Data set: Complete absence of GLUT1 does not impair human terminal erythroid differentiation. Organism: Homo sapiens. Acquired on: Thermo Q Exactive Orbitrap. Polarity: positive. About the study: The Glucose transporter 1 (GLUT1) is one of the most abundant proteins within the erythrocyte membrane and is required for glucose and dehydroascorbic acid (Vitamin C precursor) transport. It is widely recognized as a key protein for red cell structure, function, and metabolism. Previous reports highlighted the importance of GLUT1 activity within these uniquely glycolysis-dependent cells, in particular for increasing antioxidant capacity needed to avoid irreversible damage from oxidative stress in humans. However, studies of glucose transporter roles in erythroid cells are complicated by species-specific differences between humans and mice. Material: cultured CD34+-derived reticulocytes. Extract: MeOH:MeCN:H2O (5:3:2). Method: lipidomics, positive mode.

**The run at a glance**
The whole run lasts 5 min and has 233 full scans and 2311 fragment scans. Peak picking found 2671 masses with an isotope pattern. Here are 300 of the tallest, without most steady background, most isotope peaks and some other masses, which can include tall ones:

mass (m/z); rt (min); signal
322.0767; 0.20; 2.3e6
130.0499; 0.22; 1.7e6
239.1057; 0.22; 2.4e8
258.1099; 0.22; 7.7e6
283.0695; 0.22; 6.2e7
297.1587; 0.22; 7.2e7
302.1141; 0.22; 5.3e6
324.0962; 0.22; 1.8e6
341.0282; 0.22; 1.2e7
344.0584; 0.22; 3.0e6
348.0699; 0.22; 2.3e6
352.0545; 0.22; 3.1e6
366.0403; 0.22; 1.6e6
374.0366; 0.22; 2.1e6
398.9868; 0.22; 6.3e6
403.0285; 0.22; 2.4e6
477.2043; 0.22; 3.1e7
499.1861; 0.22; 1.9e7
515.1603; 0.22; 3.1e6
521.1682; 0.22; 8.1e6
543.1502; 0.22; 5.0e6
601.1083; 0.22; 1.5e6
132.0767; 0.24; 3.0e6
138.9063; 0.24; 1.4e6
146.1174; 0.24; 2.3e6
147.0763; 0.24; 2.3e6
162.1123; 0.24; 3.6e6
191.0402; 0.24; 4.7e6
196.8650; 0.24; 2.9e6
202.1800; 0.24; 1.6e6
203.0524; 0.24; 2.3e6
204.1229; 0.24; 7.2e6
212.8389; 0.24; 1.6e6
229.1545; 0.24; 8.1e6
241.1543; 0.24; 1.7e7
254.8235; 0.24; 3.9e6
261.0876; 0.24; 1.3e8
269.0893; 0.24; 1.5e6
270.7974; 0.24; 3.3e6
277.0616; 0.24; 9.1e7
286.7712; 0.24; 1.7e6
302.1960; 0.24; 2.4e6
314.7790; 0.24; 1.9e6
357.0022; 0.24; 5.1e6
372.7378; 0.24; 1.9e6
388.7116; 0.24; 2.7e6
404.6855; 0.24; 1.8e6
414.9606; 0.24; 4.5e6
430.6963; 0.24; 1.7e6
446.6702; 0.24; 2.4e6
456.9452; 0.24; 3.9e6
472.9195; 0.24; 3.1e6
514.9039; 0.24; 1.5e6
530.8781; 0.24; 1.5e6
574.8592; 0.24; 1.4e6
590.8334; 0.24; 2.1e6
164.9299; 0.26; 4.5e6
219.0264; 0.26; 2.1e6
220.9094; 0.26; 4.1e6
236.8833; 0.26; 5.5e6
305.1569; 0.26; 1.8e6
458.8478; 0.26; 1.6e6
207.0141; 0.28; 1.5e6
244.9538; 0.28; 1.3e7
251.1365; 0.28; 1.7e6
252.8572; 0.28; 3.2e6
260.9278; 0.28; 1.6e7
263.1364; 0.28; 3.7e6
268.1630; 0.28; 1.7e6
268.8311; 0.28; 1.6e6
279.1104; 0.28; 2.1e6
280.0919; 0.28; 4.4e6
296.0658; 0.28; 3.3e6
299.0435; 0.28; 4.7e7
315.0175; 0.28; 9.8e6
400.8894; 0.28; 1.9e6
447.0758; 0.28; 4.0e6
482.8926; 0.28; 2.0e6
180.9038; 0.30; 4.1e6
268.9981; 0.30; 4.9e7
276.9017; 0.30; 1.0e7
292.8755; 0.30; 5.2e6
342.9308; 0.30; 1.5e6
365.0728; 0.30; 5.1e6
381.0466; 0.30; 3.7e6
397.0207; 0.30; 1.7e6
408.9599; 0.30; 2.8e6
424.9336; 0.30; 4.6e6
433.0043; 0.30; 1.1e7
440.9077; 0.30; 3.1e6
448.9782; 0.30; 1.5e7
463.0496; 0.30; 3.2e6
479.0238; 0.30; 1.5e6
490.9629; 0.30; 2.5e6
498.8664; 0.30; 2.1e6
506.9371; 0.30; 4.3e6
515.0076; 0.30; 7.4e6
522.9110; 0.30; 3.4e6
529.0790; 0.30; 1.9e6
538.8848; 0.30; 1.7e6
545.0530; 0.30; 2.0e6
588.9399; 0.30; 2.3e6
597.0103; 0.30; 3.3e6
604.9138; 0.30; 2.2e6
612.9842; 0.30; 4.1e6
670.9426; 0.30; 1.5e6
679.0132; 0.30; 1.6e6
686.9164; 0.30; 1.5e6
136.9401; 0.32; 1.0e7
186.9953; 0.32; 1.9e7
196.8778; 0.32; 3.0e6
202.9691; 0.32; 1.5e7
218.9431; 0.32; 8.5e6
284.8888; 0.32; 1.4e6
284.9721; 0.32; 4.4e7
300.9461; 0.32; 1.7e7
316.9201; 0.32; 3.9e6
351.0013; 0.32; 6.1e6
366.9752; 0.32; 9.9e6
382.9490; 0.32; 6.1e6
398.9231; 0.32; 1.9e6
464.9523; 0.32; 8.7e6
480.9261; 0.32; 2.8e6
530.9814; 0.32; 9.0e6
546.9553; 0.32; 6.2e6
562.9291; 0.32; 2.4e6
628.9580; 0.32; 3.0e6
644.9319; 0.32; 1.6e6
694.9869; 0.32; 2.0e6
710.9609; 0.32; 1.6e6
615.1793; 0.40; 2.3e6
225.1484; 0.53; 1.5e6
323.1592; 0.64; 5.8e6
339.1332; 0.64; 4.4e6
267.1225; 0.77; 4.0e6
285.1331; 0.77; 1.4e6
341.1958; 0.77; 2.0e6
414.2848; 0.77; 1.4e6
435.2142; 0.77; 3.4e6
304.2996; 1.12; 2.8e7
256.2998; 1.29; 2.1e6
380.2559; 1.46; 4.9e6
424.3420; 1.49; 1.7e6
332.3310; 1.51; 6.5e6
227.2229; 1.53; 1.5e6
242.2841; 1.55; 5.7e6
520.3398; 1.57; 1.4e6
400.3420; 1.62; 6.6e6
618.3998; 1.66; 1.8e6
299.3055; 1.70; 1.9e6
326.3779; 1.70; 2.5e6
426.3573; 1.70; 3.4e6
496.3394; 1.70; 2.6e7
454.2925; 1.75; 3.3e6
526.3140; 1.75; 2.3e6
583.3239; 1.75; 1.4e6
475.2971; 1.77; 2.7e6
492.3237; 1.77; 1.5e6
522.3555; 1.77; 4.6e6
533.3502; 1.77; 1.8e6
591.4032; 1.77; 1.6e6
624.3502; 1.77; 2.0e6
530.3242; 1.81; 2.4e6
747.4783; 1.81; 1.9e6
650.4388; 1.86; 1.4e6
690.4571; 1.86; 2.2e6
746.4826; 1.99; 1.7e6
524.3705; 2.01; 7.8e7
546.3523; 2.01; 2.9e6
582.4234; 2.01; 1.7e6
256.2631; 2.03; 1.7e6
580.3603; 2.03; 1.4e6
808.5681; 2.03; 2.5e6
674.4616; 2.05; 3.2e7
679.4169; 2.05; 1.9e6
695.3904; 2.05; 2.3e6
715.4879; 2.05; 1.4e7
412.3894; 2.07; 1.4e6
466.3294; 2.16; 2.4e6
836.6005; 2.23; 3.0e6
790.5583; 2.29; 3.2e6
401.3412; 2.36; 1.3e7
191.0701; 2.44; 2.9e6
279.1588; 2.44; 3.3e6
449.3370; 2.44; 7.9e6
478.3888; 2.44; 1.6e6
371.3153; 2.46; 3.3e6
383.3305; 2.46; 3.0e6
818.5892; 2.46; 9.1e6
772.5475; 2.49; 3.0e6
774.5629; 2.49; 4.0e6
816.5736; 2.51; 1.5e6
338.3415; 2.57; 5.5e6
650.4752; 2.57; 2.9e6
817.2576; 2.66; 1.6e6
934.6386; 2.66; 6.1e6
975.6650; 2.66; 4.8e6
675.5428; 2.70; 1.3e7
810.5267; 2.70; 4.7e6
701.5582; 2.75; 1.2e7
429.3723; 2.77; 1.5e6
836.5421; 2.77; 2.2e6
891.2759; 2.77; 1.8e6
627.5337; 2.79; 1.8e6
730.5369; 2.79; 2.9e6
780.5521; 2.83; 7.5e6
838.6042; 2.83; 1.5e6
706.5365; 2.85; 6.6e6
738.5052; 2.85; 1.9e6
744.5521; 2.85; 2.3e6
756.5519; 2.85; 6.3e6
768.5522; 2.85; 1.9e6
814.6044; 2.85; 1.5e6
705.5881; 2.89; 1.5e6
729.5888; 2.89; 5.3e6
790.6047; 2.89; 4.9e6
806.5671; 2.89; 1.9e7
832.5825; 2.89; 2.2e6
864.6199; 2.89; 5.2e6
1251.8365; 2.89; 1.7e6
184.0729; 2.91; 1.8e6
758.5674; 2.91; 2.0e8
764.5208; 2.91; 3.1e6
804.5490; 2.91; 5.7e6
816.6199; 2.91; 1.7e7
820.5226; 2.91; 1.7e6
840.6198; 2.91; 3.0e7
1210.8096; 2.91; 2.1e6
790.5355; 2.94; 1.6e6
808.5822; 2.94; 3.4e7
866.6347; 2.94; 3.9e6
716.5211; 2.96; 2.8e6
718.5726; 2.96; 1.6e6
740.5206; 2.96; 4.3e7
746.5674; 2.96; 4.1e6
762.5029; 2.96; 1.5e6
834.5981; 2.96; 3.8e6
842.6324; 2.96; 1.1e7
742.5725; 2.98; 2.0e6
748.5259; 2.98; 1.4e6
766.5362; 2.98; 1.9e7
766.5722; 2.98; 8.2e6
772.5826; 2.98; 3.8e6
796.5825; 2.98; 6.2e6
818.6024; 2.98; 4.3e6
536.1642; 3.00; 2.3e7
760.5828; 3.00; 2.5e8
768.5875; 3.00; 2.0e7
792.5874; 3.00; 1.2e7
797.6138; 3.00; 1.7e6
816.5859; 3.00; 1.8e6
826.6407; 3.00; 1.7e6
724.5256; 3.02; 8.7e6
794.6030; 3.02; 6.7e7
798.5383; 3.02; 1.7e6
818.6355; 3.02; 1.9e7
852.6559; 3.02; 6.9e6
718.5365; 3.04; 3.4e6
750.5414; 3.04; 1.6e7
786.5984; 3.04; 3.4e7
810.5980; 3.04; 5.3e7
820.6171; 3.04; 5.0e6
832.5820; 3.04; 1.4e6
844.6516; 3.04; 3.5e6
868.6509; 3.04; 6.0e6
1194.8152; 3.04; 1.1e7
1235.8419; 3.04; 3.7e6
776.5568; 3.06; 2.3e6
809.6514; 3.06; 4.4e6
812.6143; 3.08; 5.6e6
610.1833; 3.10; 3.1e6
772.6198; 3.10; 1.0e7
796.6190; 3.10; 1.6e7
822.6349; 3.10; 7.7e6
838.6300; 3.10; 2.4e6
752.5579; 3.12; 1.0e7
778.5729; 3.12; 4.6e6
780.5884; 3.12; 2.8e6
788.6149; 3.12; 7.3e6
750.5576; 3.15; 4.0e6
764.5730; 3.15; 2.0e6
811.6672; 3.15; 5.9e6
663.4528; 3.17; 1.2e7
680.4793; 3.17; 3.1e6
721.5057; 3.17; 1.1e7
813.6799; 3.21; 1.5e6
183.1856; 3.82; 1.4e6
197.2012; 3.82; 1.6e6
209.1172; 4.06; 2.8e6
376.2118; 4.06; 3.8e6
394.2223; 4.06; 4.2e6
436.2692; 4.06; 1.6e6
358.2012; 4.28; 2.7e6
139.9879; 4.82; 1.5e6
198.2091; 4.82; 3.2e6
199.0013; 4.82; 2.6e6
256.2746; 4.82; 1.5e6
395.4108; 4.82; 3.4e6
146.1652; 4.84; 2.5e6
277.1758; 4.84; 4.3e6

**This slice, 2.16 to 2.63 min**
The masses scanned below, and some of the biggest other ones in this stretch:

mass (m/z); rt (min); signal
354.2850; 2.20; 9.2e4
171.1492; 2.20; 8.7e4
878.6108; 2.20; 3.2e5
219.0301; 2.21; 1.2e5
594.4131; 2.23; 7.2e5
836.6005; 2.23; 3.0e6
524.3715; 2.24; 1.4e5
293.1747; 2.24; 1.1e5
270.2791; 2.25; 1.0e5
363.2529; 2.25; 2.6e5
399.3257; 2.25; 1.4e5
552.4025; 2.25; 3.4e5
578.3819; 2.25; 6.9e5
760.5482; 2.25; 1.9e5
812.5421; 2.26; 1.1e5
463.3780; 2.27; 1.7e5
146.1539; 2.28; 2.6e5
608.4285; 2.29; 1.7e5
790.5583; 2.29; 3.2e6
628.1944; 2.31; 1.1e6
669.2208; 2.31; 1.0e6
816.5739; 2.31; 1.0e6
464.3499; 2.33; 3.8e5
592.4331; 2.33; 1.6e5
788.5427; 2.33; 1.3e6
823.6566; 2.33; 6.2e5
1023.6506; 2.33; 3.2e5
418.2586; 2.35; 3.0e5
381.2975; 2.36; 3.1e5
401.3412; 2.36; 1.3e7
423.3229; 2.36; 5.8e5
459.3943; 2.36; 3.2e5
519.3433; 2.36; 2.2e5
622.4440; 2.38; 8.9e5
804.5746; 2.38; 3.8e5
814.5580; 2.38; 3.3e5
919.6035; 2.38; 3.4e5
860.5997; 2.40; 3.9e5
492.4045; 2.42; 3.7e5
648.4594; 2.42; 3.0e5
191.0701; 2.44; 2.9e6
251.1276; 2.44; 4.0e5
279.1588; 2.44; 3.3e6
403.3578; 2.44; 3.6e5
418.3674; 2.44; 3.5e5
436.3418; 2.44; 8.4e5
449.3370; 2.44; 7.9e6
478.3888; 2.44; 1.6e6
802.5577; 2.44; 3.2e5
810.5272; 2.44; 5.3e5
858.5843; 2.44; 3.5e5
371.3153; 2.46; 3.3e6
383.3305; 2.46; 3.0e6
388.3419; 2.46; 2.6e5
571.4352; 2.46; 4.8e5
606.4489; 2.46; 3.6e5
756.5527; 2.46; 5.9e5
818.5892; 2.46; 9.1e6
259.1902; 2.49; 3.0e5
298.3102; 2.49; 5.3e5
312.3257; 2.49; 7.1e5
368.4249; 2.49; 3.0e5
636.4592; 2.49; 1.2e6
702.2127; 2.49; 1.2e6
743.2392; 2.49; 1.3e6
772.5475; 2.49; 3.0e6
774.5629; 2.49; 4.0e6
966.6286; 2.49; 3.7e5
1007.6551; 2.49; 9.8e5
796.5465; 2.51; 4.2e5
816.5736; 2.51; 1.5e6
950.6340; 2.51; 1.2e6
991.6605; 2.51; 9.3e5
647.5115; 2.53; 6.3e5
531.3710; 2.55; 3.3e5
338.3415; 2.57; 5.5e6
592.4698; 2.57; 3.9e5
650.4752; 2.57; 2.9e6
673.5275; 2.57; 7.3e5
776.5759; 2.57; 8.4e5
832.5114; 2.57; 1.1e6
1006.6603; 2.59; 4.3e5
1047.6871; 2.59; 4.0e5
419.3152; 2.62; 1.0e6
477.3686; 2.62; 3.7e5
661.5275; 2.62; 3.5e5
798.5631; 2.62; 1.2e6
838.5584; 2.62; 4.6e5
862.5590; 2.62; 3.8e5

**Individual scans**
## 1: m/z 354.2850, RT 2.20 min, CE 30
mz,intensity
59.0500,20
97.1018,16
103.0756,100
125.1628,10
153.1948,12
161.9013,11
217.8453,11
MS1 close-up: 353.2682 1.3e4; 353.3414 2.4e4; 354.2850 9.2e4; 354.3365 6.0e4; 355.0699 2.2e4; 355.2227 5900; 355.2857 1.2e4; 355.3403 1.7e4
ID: Tentative composition C17H40NO6+. (p = 0.69). Class: Organooxygen compounds. This scan alone may not settle the call.
Peak assignments:
  59.0500 C3H7O+
  97.1018 C7H13+
  103.0756 C5H11O2+
Candidates for C17H36O6 [M+NH4]+, with the chance of each:
  CCCCCCOCCOCCOCCOCCOCCOC: 14%
  other: 86%

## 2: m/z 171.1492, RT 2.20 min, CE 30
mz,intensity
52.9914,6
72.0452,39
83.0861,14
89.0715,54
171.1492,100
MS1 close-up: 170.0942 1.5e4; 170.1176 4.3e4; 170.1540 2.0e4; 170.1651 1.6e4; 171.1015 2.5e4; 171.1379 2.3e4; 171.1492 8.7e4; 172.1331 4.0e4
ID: C9H19N2O+; most likely C9H18N2O as [M+H]+. No structure assigned. (p = 0.90).
Peak assignments:
  72.0452 C3H6NO+
  83.0861 C6H11+
  89.0715 C3H9N2O+
  171.1492 C9H19N2O+ precursor
Candidates for C9H18N2O [M+H]+, with the chance of each:
  3-Cyclohexyl-1,1-dimethylurea, CN(C)C(=O)NC1CCCCC1: 14%
  other: 86%

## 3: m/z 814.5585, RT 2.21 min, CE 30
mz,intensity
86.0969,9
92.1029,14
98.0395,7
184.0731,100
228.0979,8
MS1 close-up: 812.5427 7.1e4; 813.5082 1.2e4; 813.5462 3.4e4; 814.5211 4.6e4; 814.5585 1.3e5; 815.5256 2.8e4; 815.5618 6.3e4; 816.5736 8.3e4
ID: Ion formula C44H81NO10P+; adduct and structure open. (p = 0.90). Class: Glycerophospholipids.
Peak assignments:
  86.0969 C5H12N+
  184.0731 C5H15NO4P+
Candidates, with the chance of each:
  p-isopgf2-pc, CCCCCCCCCCCCCCCC(=O)OCC(COP(=O)([O-])OCC[N+](C)(C)C)OC(=O)CCCC=CCC1C(O)CC(O)C1C=CC(O)CCCCC as [M+H-H2O]+: 25%
  CCC=CCC(O)C=CC1C2CC(OO2)C1CC=CCCCC(=O)OC(COCCCCCCCCCCCCCCCC)COP(=O)([O-])OCC[N+](C)(C)C as [M+H]+: 4%
  CCCCCCCCCCCCCCC=COCC(COP(=O)([O-])OCC[N+](C)(C)C)OC(=O)CCCC=CCC1C(O)CC(=O)C1C=CC(O)CCCCC as [M+H]+: 4%
  other: 67%

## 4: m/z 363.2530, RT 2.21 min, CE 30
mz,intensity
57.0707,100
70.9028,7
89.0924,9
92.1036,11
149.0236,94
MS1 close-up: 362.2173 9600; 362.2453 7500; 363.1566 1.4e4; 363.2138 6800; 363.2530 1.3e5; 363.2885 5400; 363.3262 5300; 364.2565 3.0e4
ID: Tentatively Diheptyl phthalate, CCCCCCCOC(=O)c1ccccc1C(=O)OCCCCCCC or a related isomer (C22H34O4, [M+H]+). (p = 0.55). Class: Benzene and substituted derivatives.
Peak assignments:
  57.0707 C4H9+
  149.0236 C8H5O3+

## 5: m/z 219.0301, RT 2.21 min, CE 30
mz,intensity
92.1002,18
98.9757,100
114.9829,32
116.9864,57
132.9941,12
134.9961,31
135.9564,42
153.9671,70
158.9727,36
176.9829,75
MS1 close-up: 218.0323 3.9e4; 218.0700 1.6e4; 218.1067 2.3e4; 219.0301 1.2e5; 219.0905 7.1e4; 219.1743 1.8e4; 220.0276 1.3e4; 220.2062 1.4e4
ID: Likely inorganic or metal-containing ion. (p = 0.80) The spectrum may be mixed.

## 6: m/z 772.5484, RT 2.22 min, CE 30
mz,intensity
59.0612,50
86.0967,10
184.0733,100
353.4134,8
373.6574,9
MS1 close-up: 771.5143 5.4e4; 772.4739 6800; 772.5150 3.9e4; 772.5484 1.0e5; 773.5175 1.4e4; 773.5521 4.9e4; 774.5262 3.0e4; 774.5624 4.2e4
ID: C42H79NO9P+; most likely C42H78NO9P as [M+H]+. No structure assigned. (p = 0.81). Class: Glycerophospholipids.
Peak assignments:
  86.0967 C5H12N+
  184.0733 C5H15NO4P+

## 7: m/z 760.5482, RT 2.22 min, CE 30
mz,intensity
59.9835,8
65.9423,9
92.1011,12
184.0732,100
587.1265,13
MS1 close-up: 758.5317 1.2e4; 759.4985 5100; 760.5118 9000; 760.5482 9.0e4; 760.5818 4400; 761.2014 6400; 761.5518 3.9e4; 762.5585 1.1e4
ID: Tentative composition C41H79NO9P+.
Peak assignments:
  184.0732 C5H15NO4P+

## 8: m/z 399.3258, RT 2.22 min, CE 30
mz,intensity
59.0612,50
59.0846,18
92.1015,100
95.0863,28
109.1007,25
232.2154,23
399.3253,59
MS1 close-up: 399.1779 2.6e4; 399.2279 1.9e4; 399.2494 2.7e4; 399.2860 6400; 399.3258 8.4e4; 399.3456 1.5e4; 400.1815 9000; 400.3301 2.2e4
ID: Ion formula C27H43O2+; adduct and structure open. This scan alone may not settle the call. Much of the strong signal is not assigned to this ion. The spectrum may be mixed.

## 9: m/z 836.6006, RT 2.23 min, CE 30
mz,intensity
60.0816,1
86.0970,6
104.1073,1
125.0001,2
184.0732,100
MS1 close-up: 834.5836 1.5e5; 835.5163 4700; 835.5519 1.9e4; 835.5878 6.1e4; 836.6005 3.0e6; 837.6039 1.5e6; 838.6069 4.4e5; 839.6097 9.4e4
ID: Tentative composition C44H87NO11P+. Another ion of the same compound would help confirm this. (p = 0.76).
Peak assignments:
  86.0970 C5H12N+
  184.0732 C5H15NO4P+

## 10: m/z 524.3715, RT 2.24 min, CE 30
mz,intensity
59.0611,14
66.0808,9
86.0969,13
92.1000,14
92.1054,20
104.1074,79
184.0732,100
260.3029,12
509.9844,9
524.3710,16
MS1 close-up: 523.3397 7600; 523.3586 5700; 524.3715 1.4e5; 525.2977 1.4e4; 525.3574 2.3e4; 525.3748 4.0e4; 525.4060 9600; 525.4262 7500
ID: LPC 18:0, C26H54NO7P, [M+H]+; lysophosphatidylcholine by its class-specific fragments.
Peak assignments:
  86.0969 C5H12N+
  104.1074 C5H14NO+
  184.0732 C5H15NO4P+
  524.3710 C26H55NO7P+ precursor

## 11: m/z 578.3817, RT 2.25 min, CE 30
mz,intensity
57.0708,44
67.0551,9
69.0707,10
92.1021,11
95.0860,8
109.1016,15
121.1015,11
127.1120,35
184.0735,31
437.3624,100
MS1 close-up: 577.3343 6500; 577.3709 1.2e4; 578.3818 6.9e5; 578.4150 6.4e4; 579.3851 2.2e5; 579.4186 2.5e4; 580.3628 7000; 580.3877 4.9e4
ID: Ion formula C29H57NO8P+; adduct and structure open. (p = 1.00). Class: Glycerophospholipids.
Peak assignments:
  57.0708 C4H9+
  67.0551 C5H7+
  69.0707 C5H9+
  95.0860 C7H11+
  109.1016 C8H13+
  121.1015 C9H13+
  127.1120 C8H15O+
  184.0735 C5H15NO4P+

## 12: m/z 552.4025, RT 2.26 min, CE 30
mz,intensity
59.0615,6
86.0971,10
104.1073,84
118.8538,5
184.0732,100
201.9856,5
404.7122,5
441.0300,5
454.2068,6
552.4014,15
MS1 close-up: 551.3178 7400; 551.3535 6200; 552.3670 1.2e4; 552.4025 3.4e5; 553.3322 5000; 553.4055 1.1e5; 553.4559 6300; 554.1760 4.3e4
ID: Fragments are those of a lysophosphatidylcholine. Mass fits LPC 20:0, C28H58NO7P, as [M+H]+. The spectrum gives chain length, not branching or attachment site.
Peak assignments:
  86.0971 C5H12N+
  104.1073 C5H14NO+
  184.0732 C5H15NO4P+
  552.4014 C28H59NO7P+ precursor

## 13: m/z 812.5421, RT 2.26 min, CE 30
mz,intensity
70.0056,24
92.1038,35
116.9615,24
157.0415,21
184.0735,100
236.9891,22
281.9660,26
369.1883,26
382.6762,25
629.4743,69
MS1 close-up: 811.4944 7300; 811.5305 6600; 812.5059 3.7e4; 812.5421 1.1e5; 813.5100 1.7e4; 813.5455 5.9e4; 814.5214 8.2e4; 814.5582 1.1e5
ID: Ion formula C42H80NNaO10P+; adduct and structure open. Another ion of the same compound would help confirm this.

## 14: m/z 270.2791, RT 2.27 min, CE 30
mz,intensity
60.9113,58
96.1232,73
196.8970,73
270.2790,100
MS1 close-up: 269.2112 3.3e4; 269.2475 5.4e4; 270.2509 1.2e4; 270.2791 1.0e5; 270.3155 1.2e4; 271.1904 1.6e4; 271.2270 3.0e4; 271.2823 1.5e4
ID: Tentative composition C17H36NO+. This scan alone may not settle the call.

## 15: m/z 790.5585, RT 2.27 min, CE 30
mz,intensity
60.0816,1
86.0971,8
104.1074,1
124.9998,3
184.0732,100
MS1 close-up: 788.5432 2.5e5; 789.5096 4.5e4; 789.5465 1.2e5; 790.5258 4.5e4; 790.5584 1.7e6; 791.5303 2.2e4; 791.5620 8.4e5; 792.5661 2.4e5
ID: Tentatively the lipid PC 34:2;O2 (C42H80NO10P, [M+H]+). (p = 0.63).
Peak assignments:
  86.0971 C5H12N+
  184.0732 C5H15NO4P+

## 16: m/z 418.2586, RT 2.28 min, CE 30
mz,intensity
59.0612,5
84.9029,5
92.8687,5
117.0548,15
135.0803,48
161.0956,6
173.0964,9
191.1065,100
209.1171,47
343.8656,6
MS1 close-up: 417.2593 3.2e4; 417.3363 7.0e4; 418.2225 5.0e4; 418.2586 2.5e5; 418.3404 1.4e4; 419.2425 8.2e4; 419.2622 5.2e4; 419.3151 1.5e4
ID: C24H36NO5+; most likely C24H32O5 as [M+NH4]+. No structure assigned. (p = 0.99). Class: Benzene and substituted derivatives.
Peak assignments:
  117.0548 C5H9O3+
  135.0803 C9H11O+
  173.0964 C12H13O+
  191.1065 C12H15O2+
  209.1171 C12H17O3+
Candidates for C24H32O5 [M+NH4]+, with the chance of each:
  CCCOCC(O)COc1ccc(C(C)(C)c2ccc(OCC3CO3)cc2)cc1: 27%
  CC(C)OCC(O)COc1ccc(C(C)(C)c2ccc(OCC3CO3)cc2)cc1 (in silico): 16%
  other: 57%

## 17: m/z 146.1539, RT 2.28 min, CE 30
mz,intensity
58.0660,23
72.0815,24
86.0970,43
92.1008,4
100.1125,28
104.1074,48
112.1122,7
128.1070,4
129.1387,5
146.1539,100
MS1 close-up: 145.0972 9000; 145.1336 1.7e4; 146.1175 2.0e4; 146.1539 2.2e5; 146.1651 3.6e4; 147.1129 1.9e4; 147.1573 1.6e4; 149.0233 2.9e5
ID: C8H20NO+; most likely C8H19NO as [M+H]+. No structure assigned. (p = 0.86). Class: Organonitrogen compounds.
Peak assignments:
  58.0660 C3H8N+
  72.0815 C4H10N+
  86.0970 C5H12N+
  100.1125 C6H14N+
  104.1074 C5H14NO+
  112.1122 C7H14N+
  146.1539 C8H20NO+ precursor

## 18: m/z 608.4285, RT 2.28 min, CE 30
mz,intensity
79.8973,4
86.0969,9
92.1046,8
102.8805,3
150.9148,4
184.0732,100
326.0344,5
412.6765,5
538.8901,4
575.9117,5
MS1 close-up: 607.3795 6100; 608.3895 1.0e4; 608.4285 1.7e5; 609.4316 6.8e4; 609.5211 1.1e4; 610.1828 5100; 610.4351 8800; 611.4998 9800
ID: Lipid PC 23:0 (C31H62NO8P, [M+H]+); chains and positions are not fixed. (p = 0.97).
Peak assignments:
  86.0969 C5H12N+
  184.0732 C5H15NO4P+

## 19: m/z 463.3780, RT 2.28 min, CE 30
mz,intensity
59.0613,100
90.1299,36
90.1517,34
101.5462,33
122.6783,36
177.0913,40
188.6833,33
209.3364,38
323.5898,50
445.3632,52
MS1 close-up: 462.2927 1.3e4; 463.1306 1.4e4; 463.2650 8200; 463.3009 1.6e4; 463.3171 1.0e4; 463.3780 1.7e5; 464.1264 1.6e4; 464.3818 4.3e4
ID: Tentative composition C29H51O4+. Much of the strong signal is not assigned to this ion.

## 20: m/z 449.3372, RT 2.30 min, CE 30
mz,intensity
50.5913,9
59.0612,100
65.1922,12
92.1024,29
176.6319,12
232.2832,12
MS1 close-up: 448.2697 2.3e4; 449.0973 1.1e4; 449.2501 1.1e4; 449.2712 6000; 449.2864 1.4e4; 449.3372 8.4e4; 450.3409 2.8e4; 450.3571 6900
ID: Tentative composition C26H45N2O4+. (p = 0.59).
Peak assignments:
  59.0612 C2H7N2+
Candidates for C26H41NO4 [M+NH4]+, with the chance of each:
  CC(CCC(=O)NCC(=O)O)C1CCC2C3CC=C4CC(O)CCC4(C)C3CCC12C: 14%
  other: 86%

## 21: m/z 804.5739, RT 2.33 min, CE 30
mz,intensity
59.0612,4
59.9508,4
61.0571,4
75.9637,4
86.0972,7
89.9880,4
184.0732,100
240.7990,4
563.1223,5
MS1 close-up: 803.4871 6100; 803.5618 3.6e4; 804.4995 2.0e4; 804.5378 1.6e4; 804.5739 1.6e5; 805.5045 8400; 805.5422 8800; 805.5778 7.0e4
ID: Tentative composition C43H83NO10P+. (p = 0.79). Class: Glycerophospholipids.
Peak assignments:
  86.0972 C5H12N+
  184.0732 C5H15NO4P+

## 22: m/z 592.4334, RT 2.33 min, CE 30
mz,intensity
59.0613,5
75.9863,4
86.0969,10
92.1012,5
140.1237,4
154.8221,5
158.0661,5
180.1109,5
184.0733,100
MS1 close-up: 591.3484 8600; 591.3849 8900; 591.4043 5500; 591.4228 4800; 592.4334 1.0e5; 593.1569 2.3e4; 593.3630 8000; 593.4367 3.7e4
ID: C31H63NO7P+; most likely C31H62NO7P as [M+H]+. No structure assigned. (p = 0.95). Class: Glycerophospholipids.
Peak assignments:
  86.0969 C5H12N+
  184.0733 C5H15NO4P+

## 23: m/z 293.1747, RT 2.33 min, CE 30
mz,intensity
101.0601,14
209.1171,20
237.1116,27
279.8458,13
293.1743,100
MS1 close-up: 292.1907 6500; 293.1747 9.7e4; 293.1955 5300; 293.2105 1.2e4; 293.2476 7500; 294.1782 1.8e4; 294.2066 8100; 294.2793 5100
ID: Tentative composition C17H25O4+.

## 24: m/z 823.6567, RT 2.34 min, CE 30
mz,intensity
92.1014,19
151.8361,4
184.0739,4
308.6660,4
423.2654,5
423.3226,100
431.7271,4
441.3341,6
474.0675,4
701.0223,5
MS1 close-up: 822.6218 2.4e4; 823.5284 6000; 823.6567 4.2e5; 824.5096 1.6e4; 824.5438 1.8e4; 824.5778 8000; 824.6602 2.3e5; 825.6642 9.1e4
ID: Tentative composition C54H88NaO4+. Another ion of the same compound would help confirm this.

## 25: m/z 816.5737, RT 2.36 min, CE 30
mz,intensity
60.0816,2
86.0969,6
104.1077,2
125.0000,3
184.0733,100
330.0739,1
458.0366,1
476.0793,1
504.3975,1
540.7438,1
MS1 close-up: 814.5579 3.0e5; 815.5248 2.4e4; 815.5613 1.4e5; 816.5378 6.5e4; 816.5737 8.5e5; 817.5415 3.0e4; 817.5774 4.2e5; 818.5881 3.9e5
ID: Tentative composition C44H83NO10P+. (p = 0.81). Class: Glycerophospholipids.
Peak assignments:
  86.0969 C5H12N+
  184.0733 C5H15NO4P+

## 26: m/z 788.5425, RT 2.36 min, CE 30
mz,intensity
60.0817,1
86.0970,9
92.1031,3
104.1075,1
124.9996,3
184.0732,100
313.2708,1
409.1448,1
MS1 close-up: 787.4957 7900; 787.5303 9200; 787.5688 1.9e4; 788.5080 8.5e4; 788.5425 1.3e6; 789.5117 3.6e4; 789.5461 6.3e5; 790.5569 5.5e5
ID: Likely the lipid PS 36:2 (C42H78NO10P, [M+H]+). (p = 0.84).
Peak assignments:
  86.0970 C5H12N+
  184.0732 C5H15NO4P+

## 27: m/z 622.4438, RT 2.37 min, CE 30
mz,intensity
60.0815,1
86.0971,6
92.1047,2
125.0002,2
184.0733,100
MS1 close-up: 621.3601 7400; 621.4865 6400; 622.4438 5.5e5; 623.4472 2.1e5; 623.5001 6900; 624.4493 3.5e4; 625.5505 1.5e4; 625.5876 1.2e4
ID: Fragments are those of a phosphatidylcholine. Mass fits PC 24:0, C32H64NO8P, as [M+H]+. Sum composition; the individual chains are not resolved.
Peak assignments:
  86.0971 C5H12N+
  184.0733 C5H15NO4P+

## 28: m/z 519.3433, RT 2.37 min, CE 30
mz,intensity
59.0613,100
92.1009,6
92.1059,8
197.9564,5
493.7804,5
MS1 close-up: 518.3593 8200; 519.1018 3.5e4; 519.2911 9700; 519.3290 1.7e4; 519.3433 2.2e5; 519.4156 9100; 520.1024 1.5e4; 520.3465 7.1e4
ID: Tentative composition C29H47N2O6+. Another ion of the same compound would help confirm this. (p = 0.56).
Peak assignments:
  59.0613 C2H7N2+

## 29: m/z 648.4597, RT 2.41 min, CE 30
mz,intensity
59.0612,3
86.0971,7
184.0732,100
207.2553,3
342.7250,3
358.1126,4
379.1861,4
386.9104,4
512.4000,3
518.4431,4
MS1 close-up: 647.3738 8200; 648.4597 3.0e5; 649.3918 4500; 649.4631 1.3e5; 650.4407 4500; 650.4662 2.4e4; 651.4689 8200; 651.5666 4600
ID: Level 3: PC 26:1 | C34H66NO8P | [M+H]+.
Peak assignments:
  86.0971 C5H12N+
  184.0732 C5H15NO4P+

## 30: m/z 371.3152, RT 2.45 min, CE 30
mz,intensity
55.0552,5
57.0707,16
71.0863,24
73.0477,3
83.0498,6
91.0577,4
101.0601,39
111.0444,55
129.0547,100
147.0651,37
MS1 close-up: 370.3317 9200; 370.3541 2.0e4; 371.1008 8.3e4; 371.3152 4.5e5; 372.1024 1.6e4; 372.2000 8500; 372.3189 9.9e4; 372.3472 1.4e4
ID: Neutral formula C22H42O4 ([M+H]+); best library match Di(2-ethylhexyl) adipate, SMILES CCCCC(CC)COC(=O)CCCCC(=O)OCC(CC)CCCC. (Lipids and lipid-like molecules / Fatty Acyls).
Peak assignments:
  55.0552 C4H7+
  57.0707 C4H9+ (*CCCC)
  71.0863 C5H11+
  83.0498 C5H7O+
  101.0601 C5H9O2+
  111.0444 C6H7O2+
  129.0547 C6H9O3+
  147.0651 C6H11O4+

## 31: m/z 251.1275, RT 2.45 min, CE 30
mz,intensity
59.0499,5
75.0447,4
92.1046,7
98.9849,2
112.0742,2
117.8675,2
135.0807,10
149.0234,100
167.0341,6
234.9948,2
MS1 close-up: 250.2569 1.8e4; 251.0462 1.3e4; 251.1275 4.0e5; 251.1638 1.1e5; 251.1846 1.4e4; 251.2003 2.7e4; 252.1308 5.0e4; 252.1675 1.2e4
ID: C14H19O4+; most likely C14H18O4 as [M+H]+. No structure assigned. (p = 1.00). Class: Benzene and substituted derivatives.
Peak assignments:
  59.0499 C3H7O+
  135.0807 C9H11O+
  149.0234 C8H5O3+
  167.0341 C8H7O4+
Candidates for C14H18O4 [M+H]+, with the chance of each:
  Diisopropyl phthalate, CC(C)OC(=O)c1ccccc1C(=O)OC(C)C: 17%
  Dipropyl phthalate, CCCOC(=O)c1ccccc1C(=O)OCCC: 7%
  other: 76%

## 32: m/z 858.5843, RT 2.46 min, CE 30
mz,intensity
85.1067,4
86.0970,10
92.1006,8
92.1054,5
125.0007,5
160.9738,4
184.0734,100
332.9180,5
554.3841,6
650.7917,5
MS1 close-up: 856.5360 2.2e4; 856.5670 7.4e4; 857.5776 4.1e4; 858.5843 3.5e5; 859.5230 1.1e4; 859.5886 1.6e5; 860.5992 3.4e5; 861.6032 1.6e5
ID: Tentative composition C46H85NO11P+. (p = 0.60).
Peak assignments:
  86.0970 C5H12N+
  125.0007 C2H6O4P+
  184.0734 C5H15NO4P+
  554.3841 C27H57NO8P+

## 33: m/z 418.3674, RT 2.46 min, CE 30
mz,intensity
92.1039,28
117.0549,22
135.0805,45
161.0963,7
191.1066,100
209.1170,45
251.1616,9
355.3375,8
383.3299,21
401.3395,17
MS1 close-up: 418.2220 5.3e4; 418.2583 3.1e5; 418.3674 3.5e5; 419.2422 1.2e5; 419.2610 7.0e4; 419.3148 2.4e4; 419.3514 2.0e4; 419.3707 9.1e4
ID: Ion formula C27H48NO2+; adduct and structure open. Another ion of the same compound would help confirm this. (p = 0.93).
Peak assignments:
  135.0805 C9H11O+
  161.0963 C11H13O+
  191.1066 C12H15O2+
  355.3375 C26H43+

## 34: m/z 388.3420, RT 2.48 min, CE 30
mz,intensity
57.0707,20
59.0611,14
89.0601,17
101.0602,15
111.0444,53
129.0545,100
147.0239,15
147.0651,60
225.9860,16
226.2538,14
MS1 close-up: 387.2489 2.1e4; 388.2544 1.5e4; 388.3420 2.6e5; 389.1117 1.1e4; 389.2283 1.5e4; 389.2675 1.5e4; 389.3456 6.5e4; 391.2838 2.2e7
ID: Comes out with scan 30, and together they fit one molecule, C22H42O4, as [M+H]+ there and [M+NH4]+ here. Best structure, with high confidence: Di(2-ethylhexyl) adipate, CCCCC(CC)COC(=O)CCCCC(=O)OCC(CC)CCCC (C22H42O4, [M+NH4]+). (p = 0.91). Class: Fatty Acyls.
Peak assignments:
  57.0707 C4H9+ (*CCCC)
  101.0602 C5H9O2+
  111.0444 C6H7O2+
  129.0545 C6H9O3+
  147.0651 C6H11O4+
  226.2538 C15H32N+
Candidates for C22H42O4 [M+NH4]+, with the chance of each:
  Di(2-ethylhexyl) adipate, CCCCC(CC)COC(=O)CCCCC(=O)OCC(CC)CCCC: 91%
  other: 9%

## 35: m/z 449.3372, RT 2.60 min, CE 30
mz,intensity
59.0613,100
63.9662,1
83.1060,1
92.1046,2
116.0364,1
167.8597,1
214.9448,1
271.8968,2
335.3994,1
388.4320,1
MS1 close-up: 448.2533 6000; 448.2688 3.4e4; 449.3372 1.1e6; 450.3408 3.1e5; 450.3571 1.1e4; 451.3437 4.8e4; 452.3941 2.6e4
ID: Tentative composition C26H45N2O4+. (p = 0.66).
Peak assignments:
  59.0613 C2H7N2+
Candidates for C26H41NO4 [M+NH4]+, with the chance of each:
  CC(CCC(=O)NCC(=O)O)C1CCC2C3CC=C4CC(O)CCC4(C)C3CCC12C: 12%
  other: 88%

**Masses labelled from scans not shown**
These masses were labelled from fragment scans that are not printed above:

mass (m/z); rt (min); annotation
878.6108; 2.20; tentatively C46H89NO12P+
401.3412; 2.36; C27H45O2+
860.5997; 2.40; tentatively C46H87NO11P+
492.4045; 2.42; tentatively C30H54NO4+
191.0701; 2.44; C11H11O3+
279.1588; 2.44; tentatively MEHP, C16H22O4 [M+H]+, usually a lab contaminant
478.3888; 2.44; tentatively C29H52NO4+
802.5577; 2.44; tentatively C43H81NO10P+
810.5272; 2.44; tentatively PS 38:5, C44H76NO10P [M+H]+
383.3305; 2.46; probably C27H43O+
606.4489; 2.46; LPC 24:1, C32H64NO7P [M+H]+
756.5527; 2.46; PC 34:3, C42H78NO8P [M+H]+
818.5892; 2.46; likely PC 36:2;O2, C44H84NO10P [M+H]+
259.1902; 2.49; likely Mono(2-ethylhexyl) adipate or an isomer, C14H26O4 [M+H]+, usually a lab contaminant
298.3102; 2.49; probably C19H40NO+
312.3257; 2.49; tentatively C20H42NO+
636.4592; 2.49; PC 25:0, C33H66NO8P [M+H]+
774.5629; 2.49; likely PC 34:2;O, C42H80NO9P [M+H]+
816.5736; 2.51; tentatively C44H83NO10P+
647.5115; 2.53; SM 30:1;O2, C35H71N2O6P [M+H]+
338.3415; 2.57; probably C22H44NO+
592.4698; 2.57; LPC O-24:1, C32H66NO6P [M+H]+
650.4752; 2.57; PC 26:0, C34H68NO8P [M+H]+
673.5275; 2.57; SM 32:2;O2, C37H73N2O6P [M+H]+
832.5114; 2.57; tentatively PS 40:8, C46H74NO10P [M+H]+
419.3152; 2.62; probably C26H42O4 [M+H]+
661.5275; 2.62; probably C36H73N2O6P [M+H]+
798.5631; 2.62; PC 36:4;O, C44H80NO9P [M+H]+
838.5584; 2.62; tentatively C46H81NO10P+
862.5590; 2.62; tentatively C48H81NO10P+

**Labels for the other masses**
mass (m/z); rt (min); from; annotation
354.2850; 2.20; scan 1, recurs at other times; tentatively C17H40NO6+ (perhaps background, or a peak's tail)
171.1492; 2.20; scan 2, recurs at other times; probably C9H18N2O [M+H]+ (perhaps background, or a peak's tail)
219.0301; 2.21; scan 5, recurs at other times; probably an inorganic or metal-containing ion (perhaps background, or a peak's tail)
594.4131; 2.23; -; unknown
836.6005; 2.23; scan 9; tentatively C44H87NO11P+
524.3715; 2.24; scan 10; LPC 18:0, C26H54NO7P [M+H]+
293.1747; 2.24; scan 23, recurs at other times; tentatively C17H25O4+ (perhaps background, or a peak's tail)
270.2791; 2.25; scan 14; tentatively C17H36NO+
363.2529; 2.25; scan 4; tentatively Diheptyl phthalate or an isomer, C22H34O4 [M+H]+, usually a lab contaminant
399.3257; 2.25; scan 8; probably C27H43O2+ (the spectrum may be mixed)
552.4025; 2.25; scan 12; LPC 20:0, C28H58NO7P [M+H]+
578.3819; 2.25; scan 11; C29H57NO8P+
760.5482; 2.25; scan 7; tentatively C41H79NO9P+
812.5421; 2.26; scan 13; probably C42H80NNaO10P+
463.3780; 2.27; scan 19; tentatively C29H51O4+ (the spectrum may be mixed)
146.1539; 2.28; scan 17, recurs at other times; probably C8H19NO [M+H]+ (perhaps background, or a peak's tail)
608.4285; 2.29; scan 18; PC 23:0, C31H62NO8P [M+H]+
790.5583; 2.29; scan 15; tentatively PC 34:2;O2, C42H80NO10P [M+H]+
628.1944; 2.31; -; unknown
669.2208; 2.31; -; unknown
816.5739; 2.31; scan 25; tentatively C44H83NO10P+
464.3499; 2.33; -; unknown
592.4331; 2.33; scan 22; probably C31H62NO7P [M+H]+
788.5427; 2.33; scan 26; likely PS 36:2, C42H78NO10P [M+H]+
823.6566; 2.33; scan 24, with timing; probably [2M+Na]+ of the molecule that gives 401.3412 (C27H44O2)
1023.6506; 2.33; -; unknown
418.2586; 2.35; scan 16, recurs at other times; probably C24H32O5 [M+NH4]+ (perhaps background, or a peak's tail)
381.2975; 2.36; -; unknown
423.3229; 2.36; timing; probably [M+Na]+ of the molecule that gives 401.3412 (C27H44O2)
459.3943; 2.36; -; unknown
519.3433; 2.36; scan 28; tentatively C29H47N2O6+
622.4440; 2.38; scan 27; PC 24:0, C32H64NO8P [M+H]+
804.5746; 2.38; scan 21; tentatively C43H83NO10P+
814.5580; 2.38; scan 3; C44H81NO10P+
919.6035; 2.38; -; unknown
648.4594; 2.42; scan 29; PC 26:1, C34H66NO8P [M+H]+
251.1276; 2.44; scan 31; probably C14H18O4 [M+H]+
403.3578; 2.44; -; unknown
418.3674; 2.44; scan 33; probably C27H48NO2+
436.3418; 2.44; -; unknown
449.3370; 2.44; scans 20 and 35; tentatively C26H45N2O4+
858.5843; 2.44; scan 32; tentatively C46H85NO11P+
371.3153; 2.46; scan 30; putatively Di(2-ethylhexyl) adipate, C22H42O4 [M+H]+, usually a lab contaminant
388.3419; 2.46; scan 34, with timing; probably [M+NH4]+ of the molecule that gives 371.3153 (putatively Di(2-ethylhexyl) adipate), usually a lab contaminant
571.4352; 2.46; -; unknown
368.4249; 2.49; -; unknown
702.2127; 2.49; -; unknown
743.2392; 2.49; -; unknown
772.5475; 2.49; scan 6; probably C42H78NO9P [M+H]+
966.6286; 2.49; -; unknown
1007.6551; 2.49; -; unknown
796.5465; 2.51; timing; probably [M+Na]+ of the molecule that gives 774.5629 (likely PC 34:2;O)
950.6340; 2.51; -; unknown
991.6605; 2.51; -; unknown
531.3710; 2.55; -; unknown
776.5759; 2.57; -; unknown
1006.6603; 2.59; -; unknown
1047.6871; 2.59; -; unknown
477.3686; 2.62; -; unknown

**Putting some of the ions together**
- At 2.36 min, 3 masses probably come from one molecule, C27H44O2: 401.3412 [M+H]+, 423.3229 [M+Na]+ and 823.6566 [2M+Na]+.
- At 2.46 min, 2 masses probably come from one molecule, putatively Di(2-ethylhexyl) adipate (C22H42O4), usually a lab contaminant: 371.3153 [M+H]+ and 388.3419 [M+NH4]+.
- At 2.49 min, 2 masses probably come from one molecule, likely PC 34:2;O (C42H80NO9P): 774.5629 [M+H]+ and 796.5465 [M+Na]+.